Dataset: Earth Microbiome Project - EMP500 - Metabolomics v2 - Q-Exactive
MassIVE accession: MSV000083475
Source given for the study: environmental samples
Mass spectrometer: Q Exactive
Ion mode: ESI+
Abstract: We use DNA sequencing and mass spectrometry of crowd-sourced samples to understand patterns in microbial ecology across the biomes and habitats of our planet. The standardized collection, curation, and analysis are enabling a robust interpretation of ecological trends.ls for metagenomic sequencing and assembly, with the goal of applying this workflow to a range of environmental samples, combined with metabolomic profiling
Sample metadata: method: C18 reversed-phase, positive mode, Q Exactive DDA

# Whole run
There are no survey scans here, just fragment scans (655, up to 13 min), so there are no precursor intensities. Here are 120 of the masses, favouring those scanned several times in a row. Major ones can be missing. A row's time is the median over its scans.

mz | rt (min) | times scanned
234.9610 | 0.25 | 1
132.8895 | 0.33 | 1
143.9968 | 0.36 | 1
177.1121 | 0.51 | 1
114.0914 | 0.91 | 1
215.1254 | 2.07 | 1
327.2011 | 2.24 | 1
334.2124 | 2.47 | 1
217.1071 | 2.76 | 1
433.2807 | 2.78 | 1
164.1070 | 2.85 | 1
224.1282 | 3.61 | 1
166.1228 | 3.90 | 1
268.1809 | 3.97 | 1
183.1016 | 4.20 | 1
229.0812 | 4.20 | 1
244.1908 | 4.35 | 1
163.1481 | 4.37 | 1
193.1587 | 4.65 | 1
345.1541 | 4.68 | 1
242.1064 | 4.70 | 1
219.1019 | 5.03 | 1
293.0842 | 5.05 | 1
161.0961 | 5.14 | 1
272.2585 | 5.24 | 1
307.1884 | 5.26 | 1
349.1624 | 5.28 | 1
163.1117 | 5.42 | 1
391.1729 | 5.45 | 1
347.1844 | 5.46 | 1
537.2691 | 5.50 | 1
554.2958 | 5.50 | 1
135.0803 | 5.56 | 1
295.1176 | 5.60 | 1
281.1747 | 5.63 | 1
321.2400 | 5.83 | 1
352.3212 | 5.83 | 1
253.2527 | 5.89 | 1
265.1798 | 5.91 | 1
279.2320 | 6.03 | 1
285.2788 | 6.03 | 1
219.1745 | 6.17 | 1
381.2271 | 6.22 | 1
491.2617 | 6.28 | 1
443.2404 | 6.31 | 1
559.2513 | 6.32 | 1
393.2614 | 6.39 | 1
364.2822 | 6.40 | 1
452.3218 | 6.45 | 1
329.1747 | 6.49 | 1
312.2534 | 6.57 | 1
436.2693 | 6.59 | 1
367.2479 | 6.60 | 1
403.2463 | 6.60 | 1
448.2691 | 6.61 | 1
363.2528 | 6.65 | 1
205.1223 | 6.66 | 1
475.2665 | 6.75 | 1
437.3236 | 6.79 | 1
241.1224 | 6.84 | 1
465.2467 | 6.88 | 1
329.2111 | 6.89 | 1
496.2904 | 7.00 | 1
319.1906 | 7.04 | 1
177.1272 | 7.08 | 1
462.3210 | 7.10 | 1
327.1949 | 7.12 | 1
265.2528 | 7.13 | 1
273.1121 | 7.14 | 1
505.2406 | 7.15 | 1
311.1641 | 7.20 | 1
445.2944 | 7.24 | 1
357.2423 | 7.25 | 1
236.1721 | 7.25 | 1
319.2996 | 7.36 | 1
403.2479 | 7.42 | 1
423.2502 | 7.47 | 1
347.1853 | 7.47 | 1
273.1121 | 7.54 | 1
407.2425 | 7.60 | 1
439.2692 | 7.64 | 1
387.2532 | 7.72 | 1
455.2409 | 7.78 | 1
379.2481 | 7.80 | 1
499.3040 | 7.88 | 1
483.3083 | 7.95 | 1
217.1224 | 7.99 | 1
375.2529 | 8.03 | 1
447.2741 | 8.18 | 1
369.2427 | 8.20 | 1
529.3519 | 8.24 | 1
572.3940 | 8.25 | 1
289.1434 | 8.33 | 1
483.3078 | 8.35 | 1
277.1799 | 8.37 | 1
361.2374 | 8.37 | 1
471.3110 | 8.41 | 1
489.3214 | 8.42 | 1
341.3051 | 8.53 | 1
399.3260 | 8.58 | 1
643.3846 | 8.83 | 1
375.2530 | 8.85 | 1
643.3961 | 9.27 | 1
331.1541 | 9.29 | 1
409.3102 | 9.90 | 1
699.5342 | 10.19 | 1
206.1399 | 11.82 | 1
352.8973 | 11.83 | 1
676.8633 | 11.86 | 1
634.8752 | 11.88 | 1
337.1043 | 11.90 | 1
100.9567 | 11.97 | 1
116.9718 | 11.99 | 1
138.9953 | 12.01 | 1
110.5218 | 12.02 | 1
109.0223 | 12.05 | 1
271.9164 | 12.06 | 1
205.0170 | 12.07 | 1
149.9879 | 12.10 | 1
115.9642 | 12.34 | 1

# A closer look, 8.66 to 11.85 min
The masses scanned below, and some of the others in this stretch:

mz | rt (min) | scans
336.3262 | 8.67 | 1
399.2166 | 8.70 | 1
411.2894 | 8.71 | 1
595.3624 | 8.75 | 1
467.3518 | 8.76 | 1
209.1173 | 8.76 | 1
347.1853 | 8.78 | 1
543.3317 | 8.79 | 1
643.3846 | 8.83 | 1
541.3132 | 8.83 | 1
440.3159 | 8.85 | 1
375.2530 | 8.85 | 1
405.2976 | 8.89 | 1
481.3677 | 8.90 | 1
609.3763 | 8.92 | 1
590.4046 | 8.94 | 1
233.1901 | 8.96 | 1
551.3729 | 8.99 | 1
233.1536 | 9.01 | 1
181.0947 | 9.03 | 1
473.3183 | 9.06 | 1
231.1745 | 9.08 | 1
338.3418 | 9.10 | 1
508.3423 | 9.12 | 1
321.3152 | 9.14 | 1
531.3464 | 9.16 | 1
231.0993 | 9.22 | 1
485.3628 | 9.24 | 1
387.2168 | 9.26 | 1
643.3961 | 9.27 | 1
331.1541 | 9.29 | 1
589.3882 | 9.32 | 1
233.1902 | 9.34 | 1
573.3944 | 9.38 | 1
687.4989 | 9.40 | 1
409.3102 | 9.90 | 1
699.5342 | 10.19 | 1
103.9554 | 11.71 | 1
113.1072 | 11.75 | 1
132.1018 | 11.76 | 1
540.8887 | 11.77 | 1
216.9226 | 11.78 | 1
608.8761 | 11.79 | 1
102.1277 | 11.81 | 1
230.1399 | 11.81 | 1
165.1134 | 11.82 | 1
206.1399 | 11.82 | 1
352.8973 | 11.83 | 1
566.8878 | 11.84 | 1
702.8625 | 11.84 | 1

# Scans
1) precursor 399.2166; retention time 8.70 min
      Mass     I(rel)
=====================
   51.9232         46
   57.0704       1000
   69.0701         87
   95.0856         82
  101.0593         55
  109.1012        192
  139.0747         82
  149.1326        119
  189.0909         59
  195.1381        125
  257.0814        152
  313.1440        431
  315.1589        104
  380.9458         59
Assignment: Ion formula C24H31O5+; adduct and structure open.
Peaks:
  m/z 57.0704 C4H9+
  m/z 69.0701 C5H9+
  m/z 95.0856 C7H11+
  m/z 101.0593 C5H9O2+
  m/z 109.1012 C8H13+
  m/z 139.0747 C8H11O2+
  m/z 149.1326 C11H17+
  m/z 189.0909 C12H13O2+
  m/z 195.1381 C12H19O2+
  m/z 257.0814 C15H13O4+
  m/z 313.1440 C19H21O4+ (loss of C5H10O)
  m/z 315.1589 C19H23O4+ (loss of C5H8O)

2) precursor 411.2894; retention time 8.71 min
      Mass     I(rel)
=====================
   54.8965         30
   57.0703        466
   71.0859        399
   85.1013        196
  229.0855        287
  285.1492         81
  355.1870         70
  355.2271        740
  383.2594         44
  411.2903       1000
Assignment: Tentative composition C27H39O3+.
Peaks:
  m/z 57.0703 C4H9+
  m/z 71.0859 C5H11+
  m/z 85.1013 C6H13+
  m/z 229.0855 C14H13O3+
  m/z 285.1492 C18H21O3+
  m/z 355.2271 C23H31O3+ (loss of C4H8)
  m/z 383.2594 C25H35O3+ (loss of C2H4)
  m/z 411.2903 C27H39O3+ (precursor)

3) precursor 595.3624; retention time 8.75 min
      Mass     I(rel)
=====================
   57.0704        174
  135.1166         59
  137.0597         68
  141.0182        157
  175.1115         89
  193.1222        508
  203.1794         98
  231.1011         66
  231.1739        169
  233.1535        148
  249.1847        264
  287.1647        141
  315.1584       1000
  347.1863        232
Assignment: Ranked ion formulas (unconfirmed): C36H51O7+ 0.70. Assuming C36H51O7+: assigned ions: 347.1863 C20H27O5+, 315.1584 C19H23O4+, 287.1647 C18H23O3+, 249.1847 C16H25O2+, 233.1535 C15H21O2+, 231.1739 C16H23O+, 231.1011 C14H15O3+, 203.1794 C15H23+, 193.1222 C12H17O2+, 175.1115 C12H15O+, 141.0182 C6H5O4+, 137.0597 C8H9O2+, 135.1166 C10H15+, 57.0704 C4H9+.

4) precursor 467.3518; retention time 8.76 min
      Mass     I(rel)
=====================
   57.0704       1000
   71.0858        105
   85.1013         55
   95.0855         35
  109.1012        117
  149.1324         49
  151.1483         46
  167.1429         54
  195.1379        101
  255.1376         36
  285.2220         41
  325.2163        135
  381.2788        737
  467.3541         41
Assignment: Tentative composition C31H47O3+.
Peaks:
  m/z 57.0704 C4H9+
  m/z 71.0858 C5H11+
  m/z 85.1013 C6H13+
  m/z 109.1012 C8H13+
  m/z 149.1324 C11H17+
  m/z 151.1483 C11H19+
  m/z 167.1429 C11H19O+
  m/z 195.1379 C12H19O2+
  m/z 285.2220 C20H29O+
  m/z 325.2163 C22H29O2+
  m/z 381.2788 C26H37O2+ (loss of C5H10O)
  m/z 467.3541 C31H47O3+ (precursor)

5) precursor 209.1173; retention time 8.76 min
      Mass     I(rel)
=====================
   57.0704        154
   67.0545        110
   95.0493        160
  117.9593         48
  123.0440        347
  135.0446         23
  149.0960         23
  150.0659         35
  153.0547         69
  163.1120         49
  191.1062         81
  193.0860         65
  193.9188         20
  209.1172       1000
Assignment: Ion formula C12H17O3+; adduct and structure open.
Peaks:
  m/z 57.0704 C4H9+
  m/z 67.0545 C5H7+
  m/z 95.0493 C6H7O+
  m/z 123.0440 C7H7O2+ (loss of C5H10O)
  m/z 135.0446 C8H7O2+ (loss of C4H10O)
  m/z 149.0960 C10H13O+ (loss of C2H4O2)
  m/z 153.0547 C8H9O3+ (loss of C4H8)
  m/z 163.1120 C11H15O+ (loss of CH2O2)
  m/z 191.1062 C12H15O2+ (loss of H2O)
  m/z 193.0860 C11H13O3+ (loss of CH4)
  m/z 209.1172 C12H17O3+ (precursor)

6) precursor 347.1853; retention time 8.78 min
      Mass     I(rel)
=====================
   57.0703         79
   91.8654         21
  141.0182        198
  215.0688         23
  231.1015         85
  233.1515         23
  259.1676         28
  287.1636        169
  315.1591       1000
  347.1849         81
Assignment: Ion formula C20H27O5+; adduct and structure open.
Peaks:
  m/z 57.0703 C4H9+
  m/z 141.0182 C6H5O4+
  m/z 231.1015 C14H15O3+
  m/z 287.1636 C18H23O3+ (loss of C2H4O2)
  m/z 315.1591 C19H23O4+ (loss of CH4O)
  m/z 347.1849 C20H27O5+ (precursor)

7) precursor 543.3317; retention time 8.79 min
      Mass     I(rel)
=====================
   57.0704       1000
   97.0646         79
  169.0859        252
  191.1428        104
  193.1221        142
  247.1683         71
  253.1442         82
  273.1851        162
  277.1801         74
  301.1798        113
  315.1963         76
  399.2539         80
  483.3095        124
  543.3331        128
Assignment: Tentative composition C32H47O7+.
Peaks:
  m/z 57.0704 C4H9+
  m/z 97.0646 C6H9O+
  m/z 169.0859 C9H13O3+
  m/z 191.1428 C13H19O+
  m/z 193.1221 C12H17O2+
  m/z 247.1683 C16H23O2+
  m/z 253.1442 C14H21O4+
  m/z 273.1851 C18H25O2+
  m/z 277.1801 C17H25O3+
  m/z 301.1798 C19H25O3+
  m/z 315.1963 C20H27O3+
  m/z 399.2539 C25H35O4+
  m/z 483.3095 C30H43O5+ (loss of C2H4O2)
  m/z 543.3331 C32H47O7+ (precursor)

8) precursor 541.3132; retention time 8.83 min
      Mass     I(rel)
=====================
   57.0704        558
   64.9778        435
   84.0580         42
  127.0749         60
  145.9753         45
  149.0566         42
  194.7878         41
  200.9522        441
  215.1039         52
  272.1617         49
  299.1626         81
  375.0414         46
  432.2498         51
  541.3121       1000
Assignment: Small ions: 127.0749 C7H11O2+, 57.0704 C4H9+.

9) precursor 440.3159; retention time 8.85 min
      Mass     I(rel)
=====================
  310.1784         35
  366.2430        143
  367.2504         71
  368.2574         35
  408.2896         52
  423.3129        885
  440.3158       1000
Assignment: Likely formula C28H41NO3 ([M+H]+, ion C28H42NO3+).
Peaks:
  m/z 366.2430 C24H32NO2+ (loss of C4H10O)
  m/z 408.2896 C27H38NO2+ (loss of CH4O)
  m/z 423.3129 C28H41NO2+•
  m/z 440.3158 C28H42NO3+ (precursor)

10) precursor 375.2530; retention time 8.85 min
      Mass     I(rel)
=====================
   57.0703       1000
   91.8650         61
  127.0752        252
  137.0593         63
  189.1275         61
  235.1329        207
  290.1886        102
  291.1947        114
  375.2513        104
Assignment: Ion formula C23H35O4+; adduct and structure open.
Peaks:
  m/z 57.0703 C4H9+
  m/z 127.0752 C7H11O2+
  m/z 137.0593 C8H9O2+
  m/z 189.1275 C13H17O+
  m/z 235.1329 C14H19O3+
  m/z 290.1886 C18H26O3+•
  m/z 291.1947 C18H27O3+ (loss of C5H8O)
  m/z 375.2513 C23H35O4+ (precursor)

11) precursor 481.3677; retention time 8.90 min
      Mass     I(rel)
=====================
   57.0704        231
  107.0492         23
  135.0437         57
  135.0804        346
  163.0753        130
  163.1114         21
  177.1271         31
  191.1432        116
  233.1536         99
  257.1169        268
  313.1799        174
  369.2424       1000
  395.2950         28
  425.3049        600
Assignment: Tentative composition C32H49O3+.
Peaks:
  m/z 57.0704 C4H9+
  m/z 135.0437 C8H7O2+
  m/z 135.0804 C9H11O+
  m/z 163.0753 C10H11O2+
  m/z 191.1432 C13H19O+
  m/z 233.1536 C15H21O2+
  m/z 257.1169 C16H17O3+
  m/z 313.1799 C20H25O3+
  m/z 369.2424 C24H33O3+
  m/z 425.3049 C28H41O3+ (loss of C4H8)

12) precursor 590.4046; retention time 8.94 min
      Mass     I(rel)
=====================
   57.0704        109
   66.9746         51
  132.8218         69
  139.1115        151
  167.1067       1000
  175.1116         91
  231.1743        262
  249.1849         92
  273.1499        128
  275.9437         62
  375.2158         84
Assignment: Ranked ion formulas (unconfirmed): C34H56NO7+ 0.73. Assuming C34H56NO7+: assigned ions: 375.2158 C22H31O5+, 249.1849 C16H25O2+, 231.1743 C16H23O+, 175.1116 C12H15O+, 167.1067 C10H15O2+, 139.1115 C9H15O+, 57.0704 C4H9+.

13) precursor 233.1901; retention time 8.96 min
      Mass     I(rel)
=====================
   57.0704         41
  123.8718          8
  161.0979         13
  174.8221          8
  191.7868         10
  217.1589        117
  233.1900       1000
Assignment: Likely formula C16H24O ([M+H]+, ion C16H25O+).
Chance of each structure for C16H24O [M+H]+:
  1-(3,5-ditert-butylphenyl)ethanone, CC(=O)c1cc(C(C)(C)C)cc(C(C)(C)C)c1, p=8%
  2,6-ditert-butyl-4-ethenylphenol, C=Cc1cc(C(C)(C)C)c(O)c(C(C)(C)C)c1, p=8%
  none of these, p=84%
Peaks:
  m/z 57.0704 C4H9+
  m/z 217.1589 C15H21O+ (loss of CH4)
  m/z 233.1900 C16H25O+ (precursor)

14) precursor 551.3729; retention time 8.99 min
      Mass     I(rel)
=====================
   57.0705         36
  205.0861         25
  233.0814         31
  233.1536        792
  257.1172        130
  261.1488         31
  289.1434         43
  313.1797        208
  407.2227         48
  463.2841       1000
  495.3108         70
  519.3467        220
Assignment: Tentative composition C35H51O5+.
Peaks:
  m/z 233.1536 C15H21O2+
  m/z 257.1172 C16H17O3+
  m/z 289.1434 C17H21O4+
  m/z 313.1797 C20H25O3+
  m/z 407.2227 C26H31O4+
  m/z 463.2841 C30H39O4+ (loss of C5H12O)
  m/z 495.3108 C31H43O5+ (loss of C4H8)
  m/z 519.3467 C34H47O4+ (loss of CH4O)

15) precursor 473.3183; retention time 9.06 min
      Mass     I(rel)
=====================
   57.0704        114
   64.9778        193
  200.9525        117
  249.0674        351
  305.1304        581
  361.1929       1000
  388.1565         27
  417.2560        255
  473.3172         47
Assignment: Likely formula C29H45O3P ([M+H]+, ion C29H46O3P+). Likely class: Benzene and substituted derivatives.
Chance of each structure for C29H45O3P [M+H]+:
  CC(C)(C)c1ccc(OP(C)(=O)Oc2ccc(C(C)(C)C)cc2C(C)(C)C)c(C(C)(C)C)c1, p=25%
  bis(2,4-ditert-butylphenyl) methyl phosphite, COP(Oc1ccc(C(C)(C)C)cc1C(C)(C)C)Oc1ccc(C(C)(C)C)cc1C(C)(C)C, p=14%
  Cc1cc(C(C)(C)C)c(OP(O)Oc2ccc(C(C)(C)C)cc2C(C)(C)C)c(C(C)(C)C)c1, p=11%
  none of these, p=50%
Peaks:
  m/z 57.0704 C4H9+
  m/z 249.0674 C13H14O3P+
  m/z 305.1304 C17H22O3P+
  m/z 361.1929 C21H30O3P+
  m/z 417.2560 C25H38O3P+ (loss of C4H8)
  m/z 473.3172 C29H46O3P+ (precursor)

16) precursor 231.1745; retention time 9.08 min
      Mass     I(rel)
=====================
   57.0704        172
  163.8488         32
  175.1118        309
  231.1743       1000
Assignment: Likely formula C16H22O ([M+H]+, ion C16H23O+).
Peaks:
  m/z 57.0704 C4H9+
  m/z 175.1118 C12H15O+ (loss of C4H8)
  m/z 231.1743 C16H23O+ (precursor)

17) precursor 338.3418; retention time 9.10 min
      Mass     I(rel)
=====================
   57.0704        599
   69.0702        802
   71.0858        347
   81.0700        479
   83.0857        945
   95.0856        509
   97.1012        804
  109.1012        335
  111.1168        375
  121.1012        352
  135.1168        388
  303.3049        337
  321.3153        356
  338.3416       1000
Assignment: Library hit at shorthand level: FA 22:1 amide | C22H43NO | [M+H]+. (fatty acid amide).
Peaks:
  m/z 57.0704 C4H9+
  m/z 69.0702 C5H9+
  m/z 71.0858 C5H11+
  m/z 81.0700 C6H9+
  m/z 83.0857 C6H11+
  m/z 95.0856 C7H11+
  m/z 97.1012 C7H13+
  m/z 109.1012 C8H13+
  m/z 111.1168 C8H15+
  m/z 121.1012 C9H13+
  m/z 135.1168 C10H15+
  m/z 303.3049 C22H39+ (loss of H2O + NH3)
  m/z 321.3153 C22H41O+ (loss of NH3)
  m/z 338.3416 C22H44NO+ (precursor)

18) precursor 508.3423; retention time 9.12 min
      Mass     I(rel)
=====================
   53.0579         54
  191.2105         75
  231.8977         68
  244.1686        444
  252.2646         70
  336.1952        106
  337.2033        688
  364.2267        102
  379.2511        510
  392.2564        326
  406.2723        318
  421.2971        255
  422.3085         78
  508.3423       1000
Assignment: Likely formula C32H45NO4 ([M+H]+, ion C32H46NO4+).
Peaks:
  m/z 336.1952 C22H26NO2+
  m/z 337.2033 C22H27NO2+•
  m/z 364.2267 C24H30NO2+
  m/z 379.2511 C25H33NO2+•
  m/z 421.2971 C28H39NO2+•
  m/z 508.3423 C32H46NO4+ (precursor)

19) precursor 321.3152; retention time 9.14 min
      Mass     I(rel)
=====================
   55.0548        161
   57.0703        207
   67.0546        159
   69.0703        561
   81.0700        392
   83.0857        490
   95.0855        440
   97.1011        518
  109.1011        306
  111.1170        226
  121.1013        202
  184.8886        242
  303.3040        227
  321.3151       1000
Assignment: Appears at about the same time as scan 17, and the two masses fit one molecule, C22H43NO, as [M+H]+ there and [M+H-NH3]+ here. So this ion is probably C22H41O+.
Peaks:
  m/z 55.0548 C4H7+
  m/z 57.0703 C4H9+
  m/z 67.0546 C5H7+
  m/z 69.0703 C5H9+
  m/z 81.0700 C6H9+
  m/z 83.0857 C6H11+
  m/z 95.0855 C7H11+
  m/z 97.1011 C7H13+
  m/z 109.1011 C8H13+
  m/z 111.1170 C8H15+
  m/z 121.1013 C9H13+
  m/z 303.3040 C22H39+ (loss of H2O)
  m/z 321.3151 C22H41O+ (precursor)

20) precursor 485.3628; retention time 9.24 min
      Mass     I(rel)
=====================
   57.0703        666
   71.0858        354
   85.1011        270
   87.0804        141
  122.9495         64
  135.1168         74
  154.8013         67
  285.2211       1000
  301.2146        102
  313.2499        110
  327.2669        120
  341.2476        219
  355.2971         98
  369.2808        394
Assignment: Ion formula C31H49O4+; adduct and structure open.
Peaks:
  m/z 57.0703 C4H9+
  m/z 71.0858 C5H11+
  m/z 85.1011 C6H13+
  m/z 87.0804 C5H11O+
  m/z 135.1168 C10H15+
  m/z 285.2211 C20H29O+
  m/z 341.2476 C23H33O2+

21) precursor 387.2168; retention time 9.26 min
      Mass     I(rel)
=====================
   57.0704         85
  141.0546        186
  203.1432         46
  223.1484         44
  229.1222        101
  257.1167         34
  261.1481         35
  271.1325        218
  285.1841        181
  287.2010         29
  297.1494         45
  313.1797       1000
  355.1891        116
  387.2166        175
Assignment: Ion formula C23H31O5+; adduct and structure open.
Peaks:
  m/z 57.0704 C4H9+
  m/z 141.0546 C7H9O3+
  m/z 203.1432 C14H19O+
  m/z 223.1484 C17H19+
  m/z 229.1222 C15H17O2+
  m/z 271.1325 C17H19O3+
  m/z 285.1841 C19H25O2+
  m/z 297.1494 C19H21O3+ (loss of C4H10O2)
  m/z 313.1797 C20H25O3+ (loss of C3H6O2)
  m/z 387.2166 C23H31O5+ (precursor)

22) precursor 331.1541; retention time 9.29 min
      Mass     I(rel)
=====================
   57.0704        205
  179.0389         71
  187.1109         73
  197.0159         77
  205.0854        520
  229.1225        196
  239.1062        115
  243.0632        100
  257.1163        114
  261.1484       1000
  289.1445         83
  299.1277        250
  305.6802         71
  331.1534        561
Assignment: Ion formula C19H23O5+; adduct and structure open.
Peaks:
  m/z 57.0704 C4H9+
  m/z 187.1109 C13H15O+
  m/z 205.0854 C12H13O3+
  m/z 229.1225 C15H17O2+
  m/z 239.1062 C16H15O2+ (loss of C3H8O3)
  m/z 257.1163 C16H17O3+ (loss of C3H6O2)
  m/z 261.1484 C16H21O3+ (loss of C3H2O2)
  m/z 289.1445 C17H21O4+ (loss of C2H2O)
  m/z 299.1277 C18H19O4+ (loss of CH4O)
  m/z 331.1534 C19H23O5+ (precursor)

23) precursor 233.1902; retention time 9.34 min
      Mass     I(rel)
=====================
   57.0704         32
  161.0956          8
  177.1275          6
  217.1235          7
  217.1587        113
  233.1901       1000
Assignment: Ion formula C16H25O+; adduct and structure open.
Peaks:
  m/z 57.0704 C4H9+
  m/z 161.0956 C11H13O+ (loss of C5H12)
  m/z 177.1275 C12H17O+ (loss of C4H8)
  m/z 217.1587 C15H21O+ (loss of CH4)
  m/z 233.1901 C16H25O+ (precursor)

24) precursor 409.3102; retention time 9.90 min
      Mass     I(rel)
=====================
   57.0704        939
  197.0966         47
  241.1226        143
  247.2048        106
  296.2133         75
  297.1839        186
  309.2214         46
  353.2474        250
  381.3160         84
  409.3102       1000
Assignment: Ion formula C28H41O2+; adduct and structure open.
Peaks:
  m/z 57.0704 C4H9+
  m/z 197.0966 C14H13O+
  m/z 241.1226 C16H17O2+
  m/z 247.2048 C17H27O+
  m/z 297.1839 C20H25O2+
  m/z 309.2214 C22H29O+
  m/z 353.2474 C24H33O2+ (loss of C4H8)
  m/z 381.3160 C27H41O+ (loss of CO)
  m/z 409.3102 C28H41O2+ (precursor)

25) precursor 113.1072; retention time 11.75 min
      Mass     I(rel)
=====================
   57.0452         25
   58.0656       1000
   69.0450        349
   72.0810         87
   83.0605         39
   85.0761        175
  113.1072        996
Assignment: Likely formula C6H12N2 ([M+H]+, ion C6H13N2+). Likely class: Organonitrogen compounds.
Chance of each structure for C6H13N2 [M]+:
  cyanomethyl-ethyl-dimethylazanium, CC[N+](C)(C)CC#N, p=15%
  none of these, p=85%
Peaks:
  m/z 58.0656 C3H8N+ (loss of C3H5N)
  m/z 69.0450 C3H5N2+ (loss of C3H8)
  m/z 72.0810 C4H10N+ (loss of C2H3N)
  m/z 85.0761 C4H9N2+ (loss of C2H4)
  m/z 113.1072 C6H13N2+ (precursor)

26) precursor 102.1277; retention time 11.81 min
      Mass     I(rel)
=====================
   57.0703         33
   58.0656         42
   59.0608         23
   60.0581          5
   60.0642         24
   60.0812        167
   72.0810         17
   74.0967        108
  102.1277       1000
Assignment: Ion formula C6H16N+; adduct and structure open. Likely class: Organonitrogen compounds.
Peaks:
  m/z 57.0703 C4H9+ (loss of C2H7N)
  m/z 58.0656 C3H8N+ (loss of C3H8)
  m/z 60.0812 C3H10N+ (loss of C3H6)
  m/z 72.0810 C4H10N+ (loss of C2H6)
  m/z 74.0967 C4H12N+ (loss of C2H4)
  m/z 102.1277 C6H16N+ (precursor)

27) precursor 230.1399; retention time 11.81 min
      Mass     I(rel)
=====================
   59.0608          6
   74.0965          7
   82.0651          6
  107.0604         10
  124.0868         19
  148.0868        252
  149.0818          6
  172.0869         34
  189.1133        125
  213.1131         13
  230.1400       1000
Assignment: Ion formula C12H16N5+; adduct and structure open.
Peaks:
  m/z 124.0868 C6H10N3+
  m/z 148.0868 C8H10N3+ (loss of C4H6N2)
  m/z 172.0869 C10H10N3+ (loss of C2H6N2)
  m/z 189.1133 C10H13N4+ (loss of C2H3N)
  m/z 213.1131 C12H13N4+ (loss of NH3)
  m/z 230.1400 C12H16N5+ (precursor)

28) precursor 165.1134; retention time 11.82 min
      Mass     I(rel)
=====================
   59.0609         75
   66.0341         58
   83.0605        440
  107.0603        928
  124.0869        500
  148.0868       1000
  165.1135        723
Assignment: Ion formula C8H13N4+; adduct and structure open.
Peaks:
  m/z 59.0609 C2H7N2+
  m/z 66.0341 C4H4N+ (loss of C4H9N3)
  m/z 83.0605 C4H7N2+ (loss of C4H6N2)
  m/z 107.0603 C6H7N2+ (loss of C2H6N2)
  m/z 124.0869 C6H10N3+ (loss of C2H3N)
  m/z 148.0868 C8H10N3+ (loss of NH3)
  m/z 165.1135 C8H13N4+ (precursor)

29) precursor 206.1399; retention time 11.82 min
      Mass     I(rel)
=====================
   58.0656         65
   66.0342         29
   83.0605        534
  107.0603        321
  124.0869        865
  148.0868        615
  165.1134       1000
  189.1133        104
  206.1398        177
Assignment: Ion formula C10H16N5+; adduct and structure open.
Peaks:
  m/z 58.0656 C3H8N+
  m/z 83.0605 C4H7N2+
  m/z 107.0603 C6H7N2+ (loss of C4H9N3)
  m/z 124.0869 C6H10N3+ (loss of C4H6N2)
  m/z 148.0868 C8H10N3+ (loss of C2H6N2)
  m/z 165.1134 C8H13N4+ (loss of C2H3N)
  m/z 189.1133 C10H13N4+ (loss of NH3)
  m/z 206.1398 C10H16N5+ (precursor)

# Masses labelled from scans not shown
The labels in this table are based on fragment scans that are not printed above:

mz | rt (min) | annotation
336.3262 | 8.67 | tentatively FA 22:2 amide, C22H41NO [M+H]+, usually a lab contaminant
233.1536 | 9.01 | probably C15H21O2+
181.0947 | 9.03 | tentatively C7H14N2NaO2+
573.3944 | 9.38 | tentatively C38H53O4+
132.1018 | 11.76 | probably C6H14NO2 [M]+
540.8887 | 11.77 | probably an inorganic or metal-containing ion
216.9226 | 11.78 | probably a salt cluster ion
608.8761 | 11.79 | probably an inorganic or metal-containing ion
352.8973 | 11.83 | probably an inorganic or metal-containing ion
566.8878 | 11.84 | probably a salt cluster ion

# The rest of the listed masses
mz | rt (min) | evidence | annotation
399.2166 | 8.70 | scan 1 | C24H31O5+
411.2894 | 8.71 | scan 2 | tentatively C27H39O3+
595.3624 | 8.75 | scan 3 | unknown
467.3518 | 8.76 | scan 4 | tentatively C31H47O3+
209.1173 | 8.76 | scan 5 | C12H17O3+
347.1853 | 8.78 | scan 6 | C20H27O5+
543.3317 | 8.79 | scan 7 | tentatively C32H47O7+
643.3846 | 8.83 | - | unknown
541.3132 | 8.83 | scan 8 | unknown
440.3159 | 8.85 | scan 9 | probably C28H41NO3 [M+H]+
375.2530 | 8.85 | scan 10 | C23H35O4+
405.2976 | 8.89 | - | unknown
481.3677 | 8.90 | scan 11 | tentatively C32H49O3+
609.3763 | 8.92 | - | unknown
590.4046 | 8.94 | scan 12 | unknown
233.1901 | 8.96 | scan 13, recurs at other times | probably C16H24O [M+H]+ (perhaps background, or a peak's tail)
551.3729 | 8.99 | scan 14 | tentatively C35H51O5+
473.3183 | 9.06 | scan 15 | probably C29H45O3P [M+H]+
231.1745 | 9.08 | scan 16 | probably C16H22O [M+H]+
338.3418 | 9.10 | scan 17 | putatively FA 22:1 amide, C22H43NO [M+H]+, usually a lab contaminant
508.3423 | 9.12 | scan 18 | probably C32H45NO4 [M+H]+
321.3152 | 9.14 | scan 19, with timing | probably [M+H-NH3]+ of the molecule that gives 338.3418 (putatively FA 22:1 amide), usually a lab contaminant
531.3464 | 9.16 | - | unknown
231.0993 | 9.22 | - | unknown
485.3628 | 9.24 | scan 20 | C31H49O4+
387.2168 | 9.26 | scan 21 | C23H31O5+
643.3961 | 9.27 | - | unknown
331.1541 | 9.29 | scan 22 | C19H23O5+
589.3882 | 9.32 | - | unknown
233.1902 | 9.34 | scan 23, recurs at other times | C16H25O+ (perhaps background, or a peak's tail)
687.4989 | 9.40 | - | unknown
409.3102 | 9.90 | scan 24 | C28H41O2+
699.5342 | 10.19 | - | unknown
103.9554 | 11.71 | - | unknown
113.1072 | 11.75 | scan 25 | probably C6H12N2 [M+H]+
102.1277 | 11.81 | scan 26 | C6H16N+
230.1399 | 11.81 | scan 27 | C12H16N5+
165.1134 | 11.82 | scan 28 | C8H13N4+
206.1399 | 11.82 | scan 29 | C10H16N5+
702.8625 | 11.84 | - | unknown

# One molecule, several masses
- At 9.10 min, 2 masses probably come from one molecule, putatively FA 22:1 amide (C22H43NO), usually a lab contaminant: 338.3418 [M+H]+ and 321.3152 [M+H-NH3]+.